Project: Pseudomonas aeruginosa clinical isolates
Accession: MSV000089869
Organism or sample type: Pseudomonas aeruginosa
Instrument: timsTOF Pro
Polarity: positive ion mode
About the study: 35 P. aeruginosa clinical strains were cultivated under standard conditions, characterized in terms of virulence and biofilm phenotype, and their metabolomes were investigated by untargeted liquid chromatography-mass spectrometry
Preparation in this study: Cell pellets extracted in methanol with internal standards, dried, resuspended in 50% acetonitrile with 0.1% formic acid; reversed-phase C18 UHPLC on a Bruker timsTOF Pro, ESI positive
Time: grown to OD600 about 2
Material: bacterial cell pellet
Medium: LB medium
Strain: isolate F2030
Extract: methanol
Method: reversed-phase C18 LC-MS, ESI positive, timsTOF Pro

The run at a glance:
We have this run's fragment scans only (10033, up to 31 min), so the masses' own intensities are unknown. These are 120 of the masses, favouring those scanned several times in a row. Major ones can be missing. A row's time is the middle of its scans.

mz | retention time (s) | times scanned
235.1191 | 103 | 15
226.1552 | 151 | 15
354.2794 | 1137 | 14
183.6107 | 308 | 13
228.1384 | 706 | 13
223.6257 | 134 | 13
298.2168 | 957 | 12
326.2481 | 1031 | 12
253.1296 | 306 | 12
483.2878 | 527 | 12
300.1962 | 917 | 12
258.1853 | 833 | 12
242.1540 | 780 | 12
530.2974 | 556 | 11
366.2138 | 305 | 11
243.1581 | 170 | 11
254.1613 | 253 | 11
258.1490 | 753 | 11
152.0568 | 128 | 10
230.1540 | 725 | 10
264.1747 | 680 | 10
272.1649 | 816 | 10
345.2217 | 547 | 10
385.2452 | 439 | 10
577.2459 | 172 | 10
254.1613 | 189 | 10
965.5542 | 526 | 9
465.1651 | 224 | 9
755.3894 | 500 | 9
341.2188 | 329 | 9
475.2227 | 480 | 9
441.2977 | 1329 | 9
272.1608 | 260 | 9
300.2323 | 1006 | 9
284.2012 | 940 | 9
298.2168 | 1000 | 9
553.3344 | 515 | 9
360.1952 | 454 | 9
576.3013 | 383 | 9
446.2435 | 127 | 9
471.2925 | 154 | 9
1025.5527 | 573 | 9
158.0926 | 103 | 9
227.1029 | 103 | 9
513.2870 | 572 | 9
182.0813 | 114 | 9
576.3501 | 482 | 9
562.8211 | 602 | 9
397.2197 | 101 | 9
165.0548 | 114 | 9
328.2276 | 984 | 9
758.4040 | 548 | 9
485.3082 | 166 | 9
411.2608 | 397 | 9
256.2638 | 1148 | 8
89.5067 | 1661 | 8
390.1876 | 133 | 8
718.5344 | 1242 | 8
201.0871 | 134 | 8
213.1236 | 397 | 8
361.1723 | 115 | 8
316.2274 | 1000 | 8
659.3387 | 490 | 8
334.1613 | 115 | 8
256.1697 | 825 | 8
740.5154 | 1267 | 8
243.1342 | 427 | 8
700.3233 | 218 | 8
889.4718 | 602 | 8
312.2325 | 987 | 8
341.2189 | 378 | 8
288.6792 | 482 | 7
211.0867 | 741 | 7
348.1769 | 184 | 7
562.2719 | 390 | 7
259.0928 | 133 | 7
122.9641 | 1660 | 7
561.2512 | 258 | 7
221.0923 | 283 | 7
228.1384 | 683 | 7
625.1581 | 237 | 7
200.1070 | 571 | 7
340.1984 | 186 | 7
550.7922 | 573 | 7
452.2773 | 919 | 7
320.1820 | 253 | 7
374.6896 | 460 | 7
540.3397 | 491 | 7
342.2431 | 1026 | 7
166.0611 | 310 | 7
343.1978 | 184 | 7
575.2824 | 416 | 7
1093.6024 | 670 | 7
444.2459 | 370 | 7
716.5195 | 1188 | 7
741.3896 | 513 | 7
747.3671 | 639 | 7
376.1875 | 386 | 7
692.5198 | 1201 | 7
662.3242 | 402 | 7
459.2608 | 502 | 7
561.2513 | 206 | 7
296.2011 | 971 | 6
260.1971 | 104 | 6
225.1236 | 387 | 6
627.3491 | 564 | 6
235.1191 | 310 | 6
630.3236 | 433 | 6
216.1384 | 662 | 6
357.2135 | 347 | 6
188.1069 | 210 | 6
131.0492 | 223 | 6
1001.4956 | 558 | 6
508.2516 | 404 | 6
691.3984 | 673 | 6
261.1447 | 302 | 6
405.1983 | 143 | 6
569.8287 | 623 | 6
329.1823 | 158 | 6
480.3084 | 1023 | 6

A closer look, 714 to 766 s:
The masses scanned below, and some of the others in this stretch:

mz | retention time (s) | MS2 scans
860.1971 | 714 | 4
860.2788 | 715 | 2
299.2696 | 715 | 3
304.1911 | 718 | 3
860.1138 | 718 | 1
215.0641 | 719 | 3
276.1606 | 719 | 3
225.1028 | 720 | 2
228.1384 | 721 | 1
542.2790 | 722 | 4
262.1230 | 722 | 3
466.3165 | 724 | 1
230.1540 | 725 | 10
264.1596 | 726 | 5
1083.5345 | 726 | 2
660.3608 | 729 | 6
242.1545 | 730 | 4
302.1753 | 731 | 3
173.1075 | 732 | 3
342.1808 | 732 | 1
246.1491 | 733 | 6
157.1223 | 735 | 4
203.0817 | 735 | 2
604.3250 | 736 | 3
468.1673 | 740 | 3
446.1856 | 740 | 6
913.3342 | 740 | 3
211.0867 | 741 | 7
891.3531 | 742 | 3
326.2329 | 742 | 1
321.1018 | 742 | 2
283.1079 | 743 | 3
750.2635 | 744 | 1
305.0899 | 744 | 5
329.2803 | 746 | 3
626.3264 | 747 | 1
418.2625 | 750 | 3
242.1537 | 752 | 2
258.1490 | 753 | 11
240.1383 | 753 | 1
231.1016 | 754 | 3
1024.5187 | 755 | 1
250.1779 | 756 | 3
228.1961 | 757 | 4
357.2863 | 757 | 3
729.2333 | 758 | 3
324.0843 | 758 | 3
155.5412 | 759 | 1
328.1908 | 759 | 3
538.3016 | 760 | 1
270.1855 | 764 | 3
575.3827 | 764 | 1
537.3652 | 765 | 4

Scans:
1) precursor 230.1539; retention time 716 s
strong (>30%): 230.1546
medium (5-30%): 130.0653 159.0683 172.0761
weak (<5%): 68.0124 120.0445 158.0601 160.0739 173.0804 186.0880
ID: Ion C15H20NO+, likely [M+H]+ of C15H19NO; structure open. Confidence 0.99. Class: Quinolines and derivatives.
Peaks:
  m/z 68.0124 C3H2NO+ (C12H18 lost)
  m/z 120.0445 C7H6NO+ (C8H14 lost)
  m/z 130.0653 C9H8N+ (C6H12O lost)
  m/z 158.0601 C10H8NO+ (C5H12 lost)
  m/z 159.0683 C10H9NO+•
  m/z 172.0761 C11H10NO+ (C4H10 lost)
  m/z 230.1546 precursor
Possible structures for C15H19NO [M+H]+ (probability):
  2-hexyl-1H-quinolin-4-one, CCCCCCc1cc(=O)c2ccccc2[nH]1 (in silico) 19%
  2-(2,3-dimethylbutyl)quinoline-4-one, CC(C)C(C)Cc1cc(=O)c2ccccc2[nH]1 5%
  2-(4-methylpentan-2-yl)-1H-quinolin-4-one, CC(C)CC(C)c1cc(=O)c2ccccc2[nH]1 4%
  not listed 72%

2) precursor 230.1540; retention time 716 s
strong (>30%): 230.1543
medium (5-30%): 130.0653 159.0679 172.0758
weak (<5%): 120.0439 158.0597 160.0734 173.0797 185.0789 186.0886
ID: Ion C15H20NO+, likely [M+H]+ of C15H19NO; structure open. Confidence 0.99. Class: Quinolines and derivatives.
Peaks:
  m/z 120.0439 C7H6NO+ (C8H14 lost)
  m/z 130.0653 C9H8N+ (C6H12O lost)
  m/z 158.0597 C10H8NO+ (C5H12 lost)
  m/z 159.0679 C10H9NO+•
  m/z 172.0758 C11H10NO+ (C4H10 lost)
  m/z 230.1543 precursor
Possible structures for C15H19NO [M+H]+ (probability):
  2-hexyl-1H-quinolin-4-one, CCCCCCc1cc(=O)c2ccccc2[nH]1 (in silico) 19%
  2-(2,3-dimethylbutyl)quinoline-4-one, CC(C)C(C)Cc1cc(=O)c2ccccc2[nH]1 5%
  2-(4-methylpentan-2-yl)-1H-quinolin-4-one, CC(C)CC(C)c1cc(=O)c2ccccc2[nH]1 4%
  not listed 72%

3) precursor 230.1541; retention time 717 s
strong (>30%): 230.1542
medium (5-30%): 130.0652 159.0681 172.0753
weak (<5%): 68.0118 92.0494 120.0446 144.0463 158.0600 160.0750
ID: Ion C15H20NO+, likely [M+H]+ of C15H19NO; structure open. Confidence 0.99. Class: Quinolines and derivatives.
Peaks:
  m/z 92.0494 C6H6N+ (C9H14O lost)
  m/z 120.0446 C7H6NO+ (C8H14 lost)
  m/z 130.0652 C9H8N+ (C6H12O lost)
  m/z 158.0600 C10H8NO+ (C5H12 lost)
  m/z 159.0681 C10H9NO+•
  m/z 160.0750 C10H10NO+ (C5H10 lost)
  m/z 172.0753 C11H10NO+ (C4H10 lost)
  m/z 230.1542 precursor
Possible structures for C15H19NO [M+H]+ (probability):
  2-hexyl-1H-quinolin-4-one, CCCCCCc1cc(=O)c2ccccc2[nH]1 (in silico) 19%
  2-(2,3-dimethylbutyl)quinoline-4-one, CC(C)C(C)Cc1cc(=O)c2ccccc2[nH]1 5%
  2-(4-methylpentan-2-yl)-1H-quinolin-4-one, CC(C)CC(C)c1cc(=O)c2ccccc2[nH]1 4%
  not listed 72%

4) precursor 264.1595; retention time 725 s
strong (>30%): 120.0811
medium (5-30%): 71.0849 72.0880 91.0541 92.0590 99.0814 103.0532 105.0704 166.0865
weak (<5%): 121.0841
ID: Ion C15H22NO3+, likely [M+H]+ of C15H21NO3; structure open. Confidence 0.97. Class: Carboxylic acids and derivatives.
Peaks:
  m/z 71.0849 C5H11+ (C10H11NO3 lost)
  m/z 91.0541 C7H7+ (C8H15NO3 lost)
  m/z 99.0814 C6H11O+ (C9H11NO2 lost)
  m/z 105.0704 C8H9+ (C7H13NO3 lost)
  m/z 120.0811 C8H10N+ (C7H12O3 lost)
  m/z 166.0865 C9H12NO2+ (C6H10O lost)
Possible structures for C15H21NO3 [M+H]+ (probability):
  2-(4-methylpentanoylamino)-3-phenylpropanoic acid, CC(C)CCC(=O)NC(Cc1ccccc1)C(=O)O 29%
  Phe-C6:0, CCCCCC(=O)NC(Cc1ccccc1)C(=O)O 9%
  not listed 62%

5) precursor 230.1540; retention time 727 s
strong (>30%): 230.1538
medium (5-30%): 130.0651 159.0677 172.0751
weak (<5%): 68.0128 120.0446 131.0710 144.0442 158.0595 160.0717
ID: Ion C15H20NO+, likely [M+H]+ of C15H19NO; structure open. Confidence 0.99.
Peaks:
  m/z 68.0128 C3H2NO+ (C12H18 lost)
  m/z 120.0446 C7H6NO+ (C8H14 lost)
  m/z 130.0651 C9H8N+ (C6H12O lost)
  m/z 144.0442 C9H6NO+ (C6H14 lost)
  m/z 158.0595 C10H8NO+ (C5H12 lost)
  m/z 159.0677 C10H9NO+•
  m/z 172.0751 C11H10NO+ (C4H10 lost)
  m/z 230.1538 precursor
Possible structures for C15H19NO [M+H]+ (probability):
  2-hexyl-1H-quinolin-4-one, CCCCCCc1cc(=O)c2ccccc2[nH]1 (in silico) 19%
  2-(2,3-dimethylbutyl)quinoline-4-one, CC(C)C(C)Cc1cc(=O)c2ccccc2[nH]1 5%
  2-(4-methylpentan-2-yl)-1H-quinolin-4-one, CC(C)CC(C)c1cc(=O)c2ccccc2[nH]1 4%
  not listed 72%

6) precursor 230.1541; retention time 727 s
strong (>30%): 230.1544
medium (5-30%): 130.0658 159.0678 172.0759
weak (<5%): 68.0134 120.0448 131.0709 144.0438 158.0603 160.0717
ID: Ion C15H20NO+, likely [M+H]+ of C15H19NO; structure open. Confidence 0.99.
Peaks:
  m/z 68.0134 C3H2NO+ (C12H18 lost)
  m/z 120.0448 C7H6NO+ (C8H14 lost)
  m/z 130.0658 C9H8N+ (C6H12O lost)
  m/z 144.0438 C9H6NO+ (C6H14 lost)
  m/z 158.0603 C10H8NO+ (C5H12 lost)
  m/z 159.0678 C10H9NO+•
  m/z 172.0759 C11H10NO+ (C4H10 lost)
  m/z 230.1544 precursor
Possible structures for C15H19NO [M+H]+ (probability):
  2-hexyl-1H-quinolin-4-one, CCCCCCc1cc(=O)c2ccccc2[nH]1 (in silico) 19%
  2-(2,3-dimethylbutyl)quinoline-4-one, CC(C)C(C)Cc1cc(=O)c2ccccc2[nH]1 5%
  2-(4-methylpentan-2-yl)-1H-quinolin-4-one, CC(C)CC(C)c1cc(=O)c2ccccc2[nH]1 4%
  not listed 72%

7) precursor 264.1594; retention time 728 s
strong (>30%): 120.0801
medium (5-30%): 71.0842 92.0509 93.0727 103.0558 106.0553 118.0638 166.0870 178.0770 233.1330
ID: Ion C15H22NO3+, likely [M+H]+ of C15H21NO3; structure open. Confidence 0.98. Class: Carboxylic acids and derivatives.
Peaks:
  m/z 120.0801 C8H10N+ (C7H12O3 lost)
  m/z 166.0870 C9H12NO2+ (C6H10O lost)
Possible structures for C15H21NO3 [M+H]+ (probability):
  2-(4-methylpentanoylamino)-3-phenylpropanoic acid, CC(C)CCC(=O)NC(Cc1ccccc1)C(=O)O 29%
  Phe-C6:0, CCCCCC(=O)NC(Cc1ccccc1)C(=O)O 17%
  2-(2-methylpentanoylamino)-3-phenylpropanoic acid, CCCC(C)C(=O)NC(Cc1ccccc1)C(=O)O 4%
  2-(2-ethylbutanoylamino)-3-phenylpropanoic acid, CCC(CC)C(=O)NC(Cc1ccccc1)C(=O)O 4%
  not listed 46%

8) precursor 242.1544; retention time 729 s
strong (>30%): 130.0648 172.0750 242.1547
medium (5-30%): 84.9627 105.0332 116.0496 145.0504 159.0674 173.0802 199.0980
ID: The ion is C16H20NO+.

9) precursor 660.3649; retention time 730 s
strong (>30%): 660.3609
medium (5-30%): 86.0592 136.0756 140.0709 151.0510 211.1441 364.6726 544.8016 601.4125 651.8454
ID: Low-mass fragments fit 140.0709 C7H10NO2+, 136.0756 C8H10NO+. Often a marker: 136.0756 (tyrosine immonium); isomers are possible.

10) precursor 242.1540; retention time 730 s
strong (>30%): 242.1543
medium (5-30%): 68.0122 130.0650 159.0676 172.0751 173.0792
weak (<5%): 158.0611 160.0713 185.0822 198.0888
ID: The ion is C16H20NO+. Confidence 1.00. Class: Quinolines and derivatives.
Peaks:
  m/z 68.0122 C3H2NO+ (C13H18 lost)
  m/z 130.0650 C9H8N+ (C7H12O lost)
  m/z 158.0611 C10H8NO+ (C6H12 lost)
  m/z 159.0676 C10H9NO+•
  m/z 172.0751 C11H10NO+ (C5H10 lost)
  m/z 242.1543 precursor

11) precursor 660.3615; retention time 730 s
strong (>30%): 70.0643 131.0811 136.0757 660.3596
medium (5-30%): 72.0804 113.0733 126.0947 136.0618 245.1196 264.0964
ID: Low-mass fragments fit 136.0757 C8H10NO+, 136.0618 C5H6N5+, 131.0811 C5H11N2O2+, 72.0804 C4H10N+. Often a marker: 136.0757 (tyrosine immonium), 136.0618 (protonated adenine); isomers are possible.

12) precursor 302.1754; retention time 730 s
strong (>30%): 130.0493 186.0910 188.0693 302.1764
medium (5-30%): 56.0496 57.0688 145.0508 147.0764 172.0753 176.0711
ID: Ion formula probably C18H24NO3+. Confidence 0.87.
Peaks:
  m/z 56.0496 C3H6N+
  m/z 130.0493 C5H8NO3+ (C13H16 lost)
  m/z 172.0753 C11H10NO+ (C7H14O2 lost)
  m/z 176.0711 C10H10NO2+ (C8H14O lost)
  m/z 186.0910 C12H12NO+ (C6H12O2 lost)
  m/z 302.1764 precursor

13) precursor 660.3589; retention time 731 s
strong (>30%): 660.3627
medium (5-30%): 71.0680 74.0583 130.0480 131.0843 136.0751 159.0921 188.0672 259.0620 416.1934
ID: Low-mass fragments fit 159.0921 C10H11N2+. Often a marker: 159.0921 (tryptophan immonium); isomers are possible.

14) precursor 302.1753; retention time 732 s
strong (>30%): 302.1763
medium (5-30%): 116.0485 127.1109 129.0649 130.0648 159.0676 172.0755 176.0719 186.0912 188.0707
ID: The ion is C18H24NO3+. Confidence 0.98.
Peaks:
  m/z 127.1109 C8H15O+ (C10H9NO2 lost)
  m/z 130.0648 C9H8N+ (C9H16O3 lost)
  m/z 159.0676 C10H9NO+•
  m/z 172.0755 C11H10NO+ (C7H14O2 lost)
  m/z 186.0912 C12H12NO+ (C6H12O2 lost)
  m/z 188.0707 C11H10NO2+ (C7H14O lost)
  m/z 302.1763 precursor

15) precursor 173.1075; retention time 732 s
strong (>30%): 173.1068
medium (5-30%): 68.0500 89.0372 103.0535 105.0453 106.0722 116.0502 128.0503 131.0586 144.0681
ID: Ion formula probably C11H13N2+. Confidence 0.87.
Peaks:
  m/z 68.0500 C4H6N+ (C7H7N lost)
  m/z 103.0535 C8H7+ (C3H6N2 lost)
  m/z 105.0453 C6H5N2+ (C5H8 lost)
  m/z 116.0502 C8H6N+ (C3H7N lost)
  m/z 128.0503 C9H6N+ (C2H7N lost)
  m/z 144.0681 C9H8N2+•
  m/z 173.1068 precursor

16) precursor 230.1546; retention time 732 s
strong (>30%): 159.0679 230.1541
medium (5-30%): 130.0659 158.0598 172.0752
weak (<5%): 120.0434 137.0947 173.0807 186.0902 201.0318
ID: Ion C15H20NO+, likely [M+H]+ of C15H19NO; structure open. This scan alone may not settle the call. Confidence 0.78.
Peaks:
  m/z 130.0659 C9H8N+ (C6H12O lost)
  m/z 158.0598 C10H8NO+ (C5H12 lost)
  m/z 159.0679 C10H9NO+•
  m/z 172.0752 C11H10NO+ (C4H10 lost)
  m/z 230.1541 precursor
Possible structures for C15H19NO [M+H]+ (probability):
  2-hexyl-1H-quinolin-4-one, CCCCCCc1cc(=O)c2ccccc2[nH]1 (in silico) 9%
  2-(2,3-dimethylbutyl)quinoline-4-one, CC(C)C(C)Cc1cc(=O)c2ccccc2[nH]1 5%
  not listed 86%

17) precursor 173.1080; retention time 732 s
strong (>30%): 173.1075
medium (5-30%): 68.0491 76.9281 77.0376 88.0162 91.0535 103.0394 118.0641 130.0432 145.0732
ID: Ion formula probably C11H13N2+. This scan alone may not settle the call.

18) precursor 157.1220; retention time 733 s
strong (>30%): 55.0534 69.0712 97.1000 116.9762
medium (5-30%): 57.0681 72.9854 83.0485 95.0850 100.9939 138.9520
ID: Losses from the precursor: C2H4O2 to 97.1000. Low-mass fragments fit 95.0850 C7H11+.

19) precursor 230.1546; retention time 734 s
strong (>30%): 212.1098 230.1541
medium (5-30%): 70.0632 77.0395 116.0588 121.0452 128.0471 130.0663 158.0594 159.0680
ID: The ion is C15H20NO+. This scan alone may not settle the call.

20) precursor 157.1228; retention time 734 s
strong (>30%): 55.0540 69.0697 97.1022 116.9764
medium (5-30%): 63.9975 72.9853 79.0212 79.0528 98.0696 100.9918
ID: Losses from the precursor: C2H4O2 to 97.1022. Low-mass fragments fit 69.0697 C5H9+, 55.0540 C4H7+.

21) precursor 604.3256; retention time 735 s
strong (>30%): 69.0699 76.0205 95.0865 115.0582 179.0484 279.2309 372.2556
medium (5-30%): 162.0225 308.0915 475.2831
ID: Losses from the precursor: C5H7NO3 to 475.2831. Low-mass fragments fit 69.0699 C5H9+.

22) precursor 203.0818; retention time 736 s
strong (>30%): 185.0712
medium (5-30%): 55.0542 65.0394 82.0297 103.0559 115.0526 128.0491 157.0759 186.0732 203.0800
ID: [M+H]+ of C11H10N2O2; best candidate, uncertain: Vasicinone, O=c1c2ccccc2nc2n1CCC2O. Confidence 0.61. Class: Diazanaphthalenes.
Peaks:
  m/z 55.0542 C4H7+ (C7H4N2O2 lost)
  m/z 65.0394 C5H5+ (C6H6N2O2 lost)
  m/z 82.0297 C4H4NO+ (C7H7NO lost)
  m/z 128.0491 C9H6N+ (C2H5NO2 lost)
  m/z 157.0759 C10H9N2+ (CH2O2 lost)
  m/z 185.0712 C11H9N2O+ (H2O lost)
  m/z 203.0800 precursor
Possible structures for C11H10N2O2 [M+H]+ (probability):
  Vasicinone, O=c1c2ccccc2nc2n1CCC2O 61%
  not listed 39%

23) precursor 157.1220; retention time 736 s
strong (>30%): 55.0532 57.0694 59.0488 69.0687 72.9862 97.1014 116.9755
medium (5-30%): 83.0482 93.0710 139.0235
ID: Losses from the precursor: C2H4O2 to 97.1014. Low-mass fragments fit 97.1014 C7H13+, 59.0488 C3H7O+, 57.0694 C4H9+.

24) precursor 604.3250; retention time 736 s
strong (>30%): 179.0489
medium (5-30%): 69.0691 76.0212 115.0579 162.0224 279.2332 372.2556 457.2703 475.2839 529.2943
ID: Ion formula probably C34H47NNaO7+. This spectrum alone may not be enough to confirm it. Confidence 0.59.
Peaks:
  m/z 69.0691 C5H9+
  m/z 179.0489 C13H7O+
  m/z 457.2703 C29H38NaO3+ (C5H9NO4 lost)
Possible structures for C34H47NO7 [M+Na]+ (probability):
  CC(CCC(=O)O)C1CCC2C3C(O)CC4CC(OC(=O)CC5C(=O)Nc6ccccc65)CCC4(C)C3CC(O)C12C (in silico) 11%
  not listed 89%

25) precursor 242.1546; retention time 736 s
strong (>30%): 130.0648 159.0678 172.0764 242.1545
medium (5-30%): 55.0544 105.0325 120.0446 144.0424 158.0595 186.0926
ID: The ion is C16H20NO+. This scan alone may not settle the call. Confidence 0.93.
Peaks:
  m/z 55.0544 C4H7+ (C12H13NO lost)
  m/z 120.0446 C7H6NO+ (C9H14 lost)
  m/z 130.0648 C9H8N+ (C7H12O lost)
  m/z 158.0595 C10H8NO+ (C6H12 lost)
  m/z 159.0678 C10H9NO+•
  m/z 172.0764 C11H10NO+ (C5H10 lost)
  m/z 242.1545 precursor

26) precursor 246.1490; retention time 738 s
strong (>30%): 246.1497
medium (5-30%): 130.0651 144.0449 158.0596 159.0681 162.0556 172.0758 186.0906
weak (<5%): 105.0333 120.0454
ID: Ion C15H20NO2+, likely [M+H]+ of C15H19NO2; structure open. Confidence 0.94.
Peaks:
  m/z 105.0333 C7H5O+ (C8H15NO lost)
  m/z 120.0454 C7H6NO+ (C8H14O lost)
  m/z 130.0651 C9H8N+ (C6H12O2 lost)
  m/z 144.0449 C9H6NO+ (C6H14O lost)
  m/z 158.0596 C10H8NO+ (C5H12O lost)
  m/z 159.0681 C10H9NO+•
  m/z 162.0556 C9H8NO2+ (C6H12 lost)
  m/z 172.0758 C11H10NO+ (C4H10O lost)
  m/z 186.0906 C12H12NO+ (C3H8O lost)
  m/z 246.1497 precursor
Possible structures for C15H19NO2 [M+H]+ (probability):
  2-hexyl-1-hydroxyquinolin-4-one, CCCCCCc1cc(=O)c2ccccc2n1O 47%
  not listed 53%

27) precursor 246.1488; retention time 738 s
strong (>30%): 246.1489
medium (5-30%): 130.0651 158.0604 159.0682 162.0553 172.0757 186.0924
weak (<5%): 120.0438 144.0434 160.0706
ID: Ion C15H20NO2+, likely [M+H]+ of C15H19NO2; structure open. Confidence 0.95. Class: Quinolines and derivatives.
Peaks:
  m/z 120.0438 C7H6NO+ (C8H14O lost)
  m/z 130.0651 C9H8N+ (C6H12O2 lost)
  m/z 158.0604 C10H8NO+ (C5H12O lost)
  m/z 159.0682 C10H9NO+•
  m/z 162.0553 C9H8NO2+ (C6H12 lost)
  m/z 172.0757 C11H10NO+ (C4H10O lost)
  m/z 186.0924 C12H12NO+ (C3H8O lost)
  m/z 246.1489 precursor
Possible structures for C15H19NO2 [M+H]+ (probability):
  2-hexyl-1-hydroxyquinolin-4-one, CCCCCCc1cc(=O)c2ccccc2n1O 47%
  not listed 53%

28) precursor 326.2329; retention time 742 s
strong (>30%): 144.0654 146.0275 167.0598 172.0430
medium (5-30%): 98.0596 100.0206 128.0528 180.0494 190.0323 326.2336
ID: Ion formula probably C18H32NO4+. Much of the strong signal is not assigned to this ion.

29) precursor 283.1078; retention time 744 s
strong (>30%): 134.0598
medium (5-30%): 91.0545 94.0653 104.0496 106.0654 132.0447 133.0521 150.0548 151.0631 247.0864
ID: Ion C16H15N2O3+, likely [M+H]+ of C16H14N2O3; structure open. Confidence 0.95.
Peaks:
  m/z 91.0545 C7H7+ (C9H8N2O3 lost)
  m/z 94.0653 C6H8N+ (C10H7NO3 lost)
  m/z 104.0496 C7H6N+ (C9H9NO3 lost)
  m/z 106.0654 C7H8N+ (C9H7NO3 lost)
  m/z 132.0447 C8H6NO+ (C8H9NO2 lost)
  m/z 133.0521 C8H7NO+•
  m/z 134.0598 C8H8NO+ (C8H7NO2 lost)
  m/z 150.0548 C8H8NO2+ (C8H7NO lost)
  m/z 247.0864 C16H11N2O+ (2 H2O lost)
Possible structures for C16H14N2O3 [M+H]+ (probability):
  (2-acetylphenyl)-(2-acetylphenyl)imino-oxidoazanium, CC(=O)c1ccccc1N=[N+]([O-])c1ccccc1C(C)=O 48%
  not listed 52%

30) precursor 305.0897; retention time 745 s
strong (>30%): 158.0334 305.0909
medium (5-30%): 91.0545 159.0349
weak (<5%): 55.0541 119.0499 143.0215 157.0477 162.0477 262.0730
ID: Appears at about the same time as scan 29, and together they fit one molecule, C16H14N2O3, as [M+H]+ there and [M+Na]+ here. [M+Na]+ of C16H14N2O3; best candidate, uncertain: (2-acetylphenyl)-(2-acetylphenyl)imino-oxidoazanium, CC(=O)c1ccccc1N=[N+]([O-])c1ccccc1C(C)=O. Another ion of the same compound would help confirm this. Confidence 0.55.
Peaks:
  m/z 55.0541 C4H7+
  m/z 91.0545 C7H7+
  m/z 119.0499 C8H7O+ (C8H7N2NaO2 lost)
  m/z 143.0215 C6H4N2NaO+ (C10H10O2 lost)
  m/z 158.0334 C8H7NaO2+•
  m/z 305.0909 precursor

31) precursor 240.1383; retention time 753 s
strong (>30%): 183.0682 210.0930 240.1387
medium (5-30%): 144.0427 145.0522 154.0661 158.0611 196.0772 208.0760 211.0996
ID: Ion formula probably C16H18NO+.

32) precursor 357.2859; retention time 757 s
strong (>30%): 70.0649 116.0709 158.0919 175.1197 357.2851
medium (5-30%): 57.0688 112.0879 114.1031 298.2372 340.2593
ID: C18H36N4O3, [M+H]+: Arg-C12:0 or an isomer (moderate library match). CCCCCCCCCCCC(=O)NC(CCCN=C(N)N)C(=O)O Branching and double-bond position are not determined by this spectrum.
Peaks:
  m/z 70.0649 C4H8N+
  m/z 112.0879 C5H10N3+
  m/z 114.1031 C5H12N3+
  m/z 116.0709 C5H10NO2+
  m/z 158.0919 C6H12N3O2+ (C12H25NO lost)
  m/z 175.1197 C6H15N4O2+ (C12H22O lost)
  m/z 298.2372 C17H32NO3+ (CH5N3 lost)
  m/z 340.2593 C18H34N3O3+ (NH3 lost)
  m/z 357.2851 precursor

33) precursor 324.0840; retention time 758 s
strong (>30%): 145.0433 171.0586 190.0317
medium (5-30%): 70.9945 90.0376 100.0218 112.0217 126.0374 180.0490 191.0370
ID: Ion C14H18N3O2S2+, likely [M+H]+ of C14H17N3O2S2; structure open. Confidence 0.90. Class: Carboxylic acids and derivatives.
Peaks:
  m/z 70.9945 C3H3S+
  m/z 90.0376 C3H8NS+
  m/z 100.0218 C4H6NS+
  m/z 112.0217 C5H6NS+
  m/z 126.0374 C6H8NS+ (C8H10N2O2S lost)
  m/z 145.0433 C5H9N2OS+ (C9H9NOS lost)
  m/z 171.0586 C7H11N2OS+ (C7H7NOS lost)
  m/z 190.0317 C10H8NOS+ (C4H10N2OS lost)
Possible structures for C14H17N3O2S2 [M+H]+ (probability):
  CN1C(C(N)=O)CSC1C1CSC(c2ccccc2O)=N1 48%
  not listed 52%

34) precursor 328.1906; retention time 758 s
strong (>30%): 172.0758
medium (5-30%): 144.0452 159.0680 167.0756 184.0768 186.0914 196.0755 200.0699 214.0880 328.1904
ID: The ion is C20H26NO3+. Confidence 0.99.
Peaks:
  m/z 144.0452 C9H6NO+ (C11H20O2 lost)
  m/z 159.0680 C10H9NO+•
  m/z 172.0758 C11H10NO+ (C9H16O2 lost)
  m/z 186.0914 C12H12NO+ (C8H14O2 lost)
  m/z 196.0755 C13H10NO+ (C7H16O2 lost)
  m/z 200.0699 C12H10NO2+ (C8H16O lost)
  m/z 328.1904 precursor

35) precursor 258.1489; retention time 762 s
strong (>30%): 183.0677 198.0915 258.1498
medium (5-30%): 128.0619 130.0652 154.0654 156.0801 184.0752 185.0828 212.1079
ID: Level 4: C16H20NO2+.
Peaks:
  m/z 128.0619 C10H8+•
  m/z 130.0652 C9H8N+ (C7H12O2 lost)
  m/z 154.0654 C11H8N+ (C5H12O2 lost)
  m/z 156.0801 C11H10N+ (C5H10O2 lost)
  m/z 183.0677 C12H9NO+•
  m/z 184.0752 C12H10NO+ (C4H10O lost)
  m/z 185.0828 C12H11NO+•
  m/z 198.0915 C13H12NO+ (C3H8O lost)
  m/z 212.1079 C14H14NO+ (C2H6O lost)
  m/z 258.1498 precursor

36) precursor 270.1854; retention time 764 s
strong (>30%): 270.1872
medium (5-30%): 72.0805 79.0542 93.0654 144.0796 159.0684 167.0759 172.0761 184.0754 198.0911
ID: Candidate ion formulas, none certain: C18H24NO+, score 0.69. If right, neutral C18H23NO, [M+H]+. Assuming C18H24NO+: assigned ions: 198.0911 C13H12NO+, 184.0754 C12H10NO+, 172.0761 C11H10NO+, 79.0542 C6H7+, 72.0805 C4H10N+.

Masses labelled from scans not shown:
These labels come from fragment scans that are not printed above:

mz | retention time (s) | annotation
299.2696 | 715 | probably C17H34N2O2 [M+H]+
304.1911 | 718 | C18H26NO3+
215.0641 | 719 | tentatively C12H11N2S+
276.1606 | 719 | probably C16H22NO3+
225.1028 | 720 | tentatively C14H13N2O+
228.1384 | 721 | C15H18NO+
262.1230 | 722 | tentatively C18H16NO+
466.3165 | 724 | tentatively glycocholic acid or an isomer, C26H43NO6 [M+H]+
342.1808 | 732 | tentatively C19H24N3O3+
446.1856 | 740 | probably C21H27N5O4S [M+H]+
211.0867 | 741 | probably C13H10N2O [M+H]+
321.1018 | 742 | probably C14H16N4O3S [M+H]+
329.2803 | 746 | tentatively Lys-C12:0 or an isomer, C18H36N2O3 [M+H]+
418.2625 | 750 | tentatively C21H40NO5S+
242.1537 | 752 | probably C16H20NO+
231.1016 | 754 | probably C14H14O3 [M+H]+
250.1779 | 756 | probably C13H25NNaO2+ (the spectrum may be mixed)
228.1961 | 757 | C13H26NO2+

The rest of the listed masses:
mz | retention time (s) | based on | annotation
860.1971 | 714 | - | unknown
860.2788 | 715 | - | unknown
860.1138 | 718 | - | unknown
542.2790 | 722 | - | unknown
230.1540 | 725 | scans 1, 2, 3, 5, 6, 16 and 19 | probably C15H19NO [M+H]+
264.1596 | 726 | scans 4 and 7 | probably C15H21NO3 [M+H]+
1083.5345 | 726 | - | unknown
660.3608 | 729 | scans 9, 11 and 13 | unknown
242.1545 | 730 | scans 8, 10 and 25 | probably C16H20NO+
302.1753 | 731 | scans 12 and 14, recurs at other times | tentatively C18H24NO3+ (perhaps background, or a peak's tail)
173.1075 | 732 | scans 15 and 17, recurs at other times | tentatively C11H13N2+ (perhaps background, or a peak's tail)
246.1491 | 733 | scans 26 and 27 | probably C15H19NO2 [M+H]+
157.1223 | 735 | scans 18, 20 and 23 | unknown
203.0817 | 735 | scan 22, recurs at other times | tentatively Vasicinone, C11H10N2O2 [M+H]+ (perhaps background, or a peak's tail)
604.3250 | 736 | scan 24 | tentatively C34H47NNaO7+
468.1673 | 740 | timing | probably [M+Na]+ of the molecule that gives 446.1856 (C21H27N5O4S)
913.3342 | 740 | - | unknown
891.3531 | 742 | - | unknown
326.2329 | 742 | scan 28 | tentatively C18H32NO4+ (the spectrum may be mixed)
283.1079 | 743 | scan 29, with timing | probably [M+H]+ of the molecule that gives 305.0899 (C16H14N2O3)
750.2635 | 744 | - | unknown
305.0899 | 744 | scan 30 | tentatively (2-acetylphenyl)-(2-acetylphenyl)imino-oxidoazanium, C16H14N2O3 [M+Na]+
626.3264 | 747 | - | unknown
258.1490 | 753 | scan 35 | C16H20NO2+
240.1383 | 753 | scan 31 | tentatively C16H18NO+
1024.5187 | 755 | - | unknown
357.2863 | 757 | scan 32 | tentatively Arg-C12:0 or an isomer, C18H36N4O3 [M+H]+
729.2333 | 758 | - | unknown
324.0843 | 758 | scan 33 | probably C14H17N3O2S2 [M+H]+
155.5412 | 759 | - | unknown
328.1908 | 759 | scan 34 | C20H26NO3+
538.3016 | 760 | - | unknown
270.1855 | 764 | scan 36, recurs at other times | unknown (perhaps background, or a peak's tail)
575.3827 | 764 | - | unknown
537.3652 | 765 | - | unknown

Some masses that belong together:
- At 740 s, 2 masses probably come from one molecule, C21H27N5O4S: 446.1856 [M+H]+ and 468.1673 [M+Na]+.
- At 744 s, 2 masses probably come from one molecule, tentatively (2-acetylphenyl)-(2-acetylphenyl)imino-oxidoazanium (C16H14N2O3): 305.0899 [M+Na]+ and 283.1079 [M+H]+.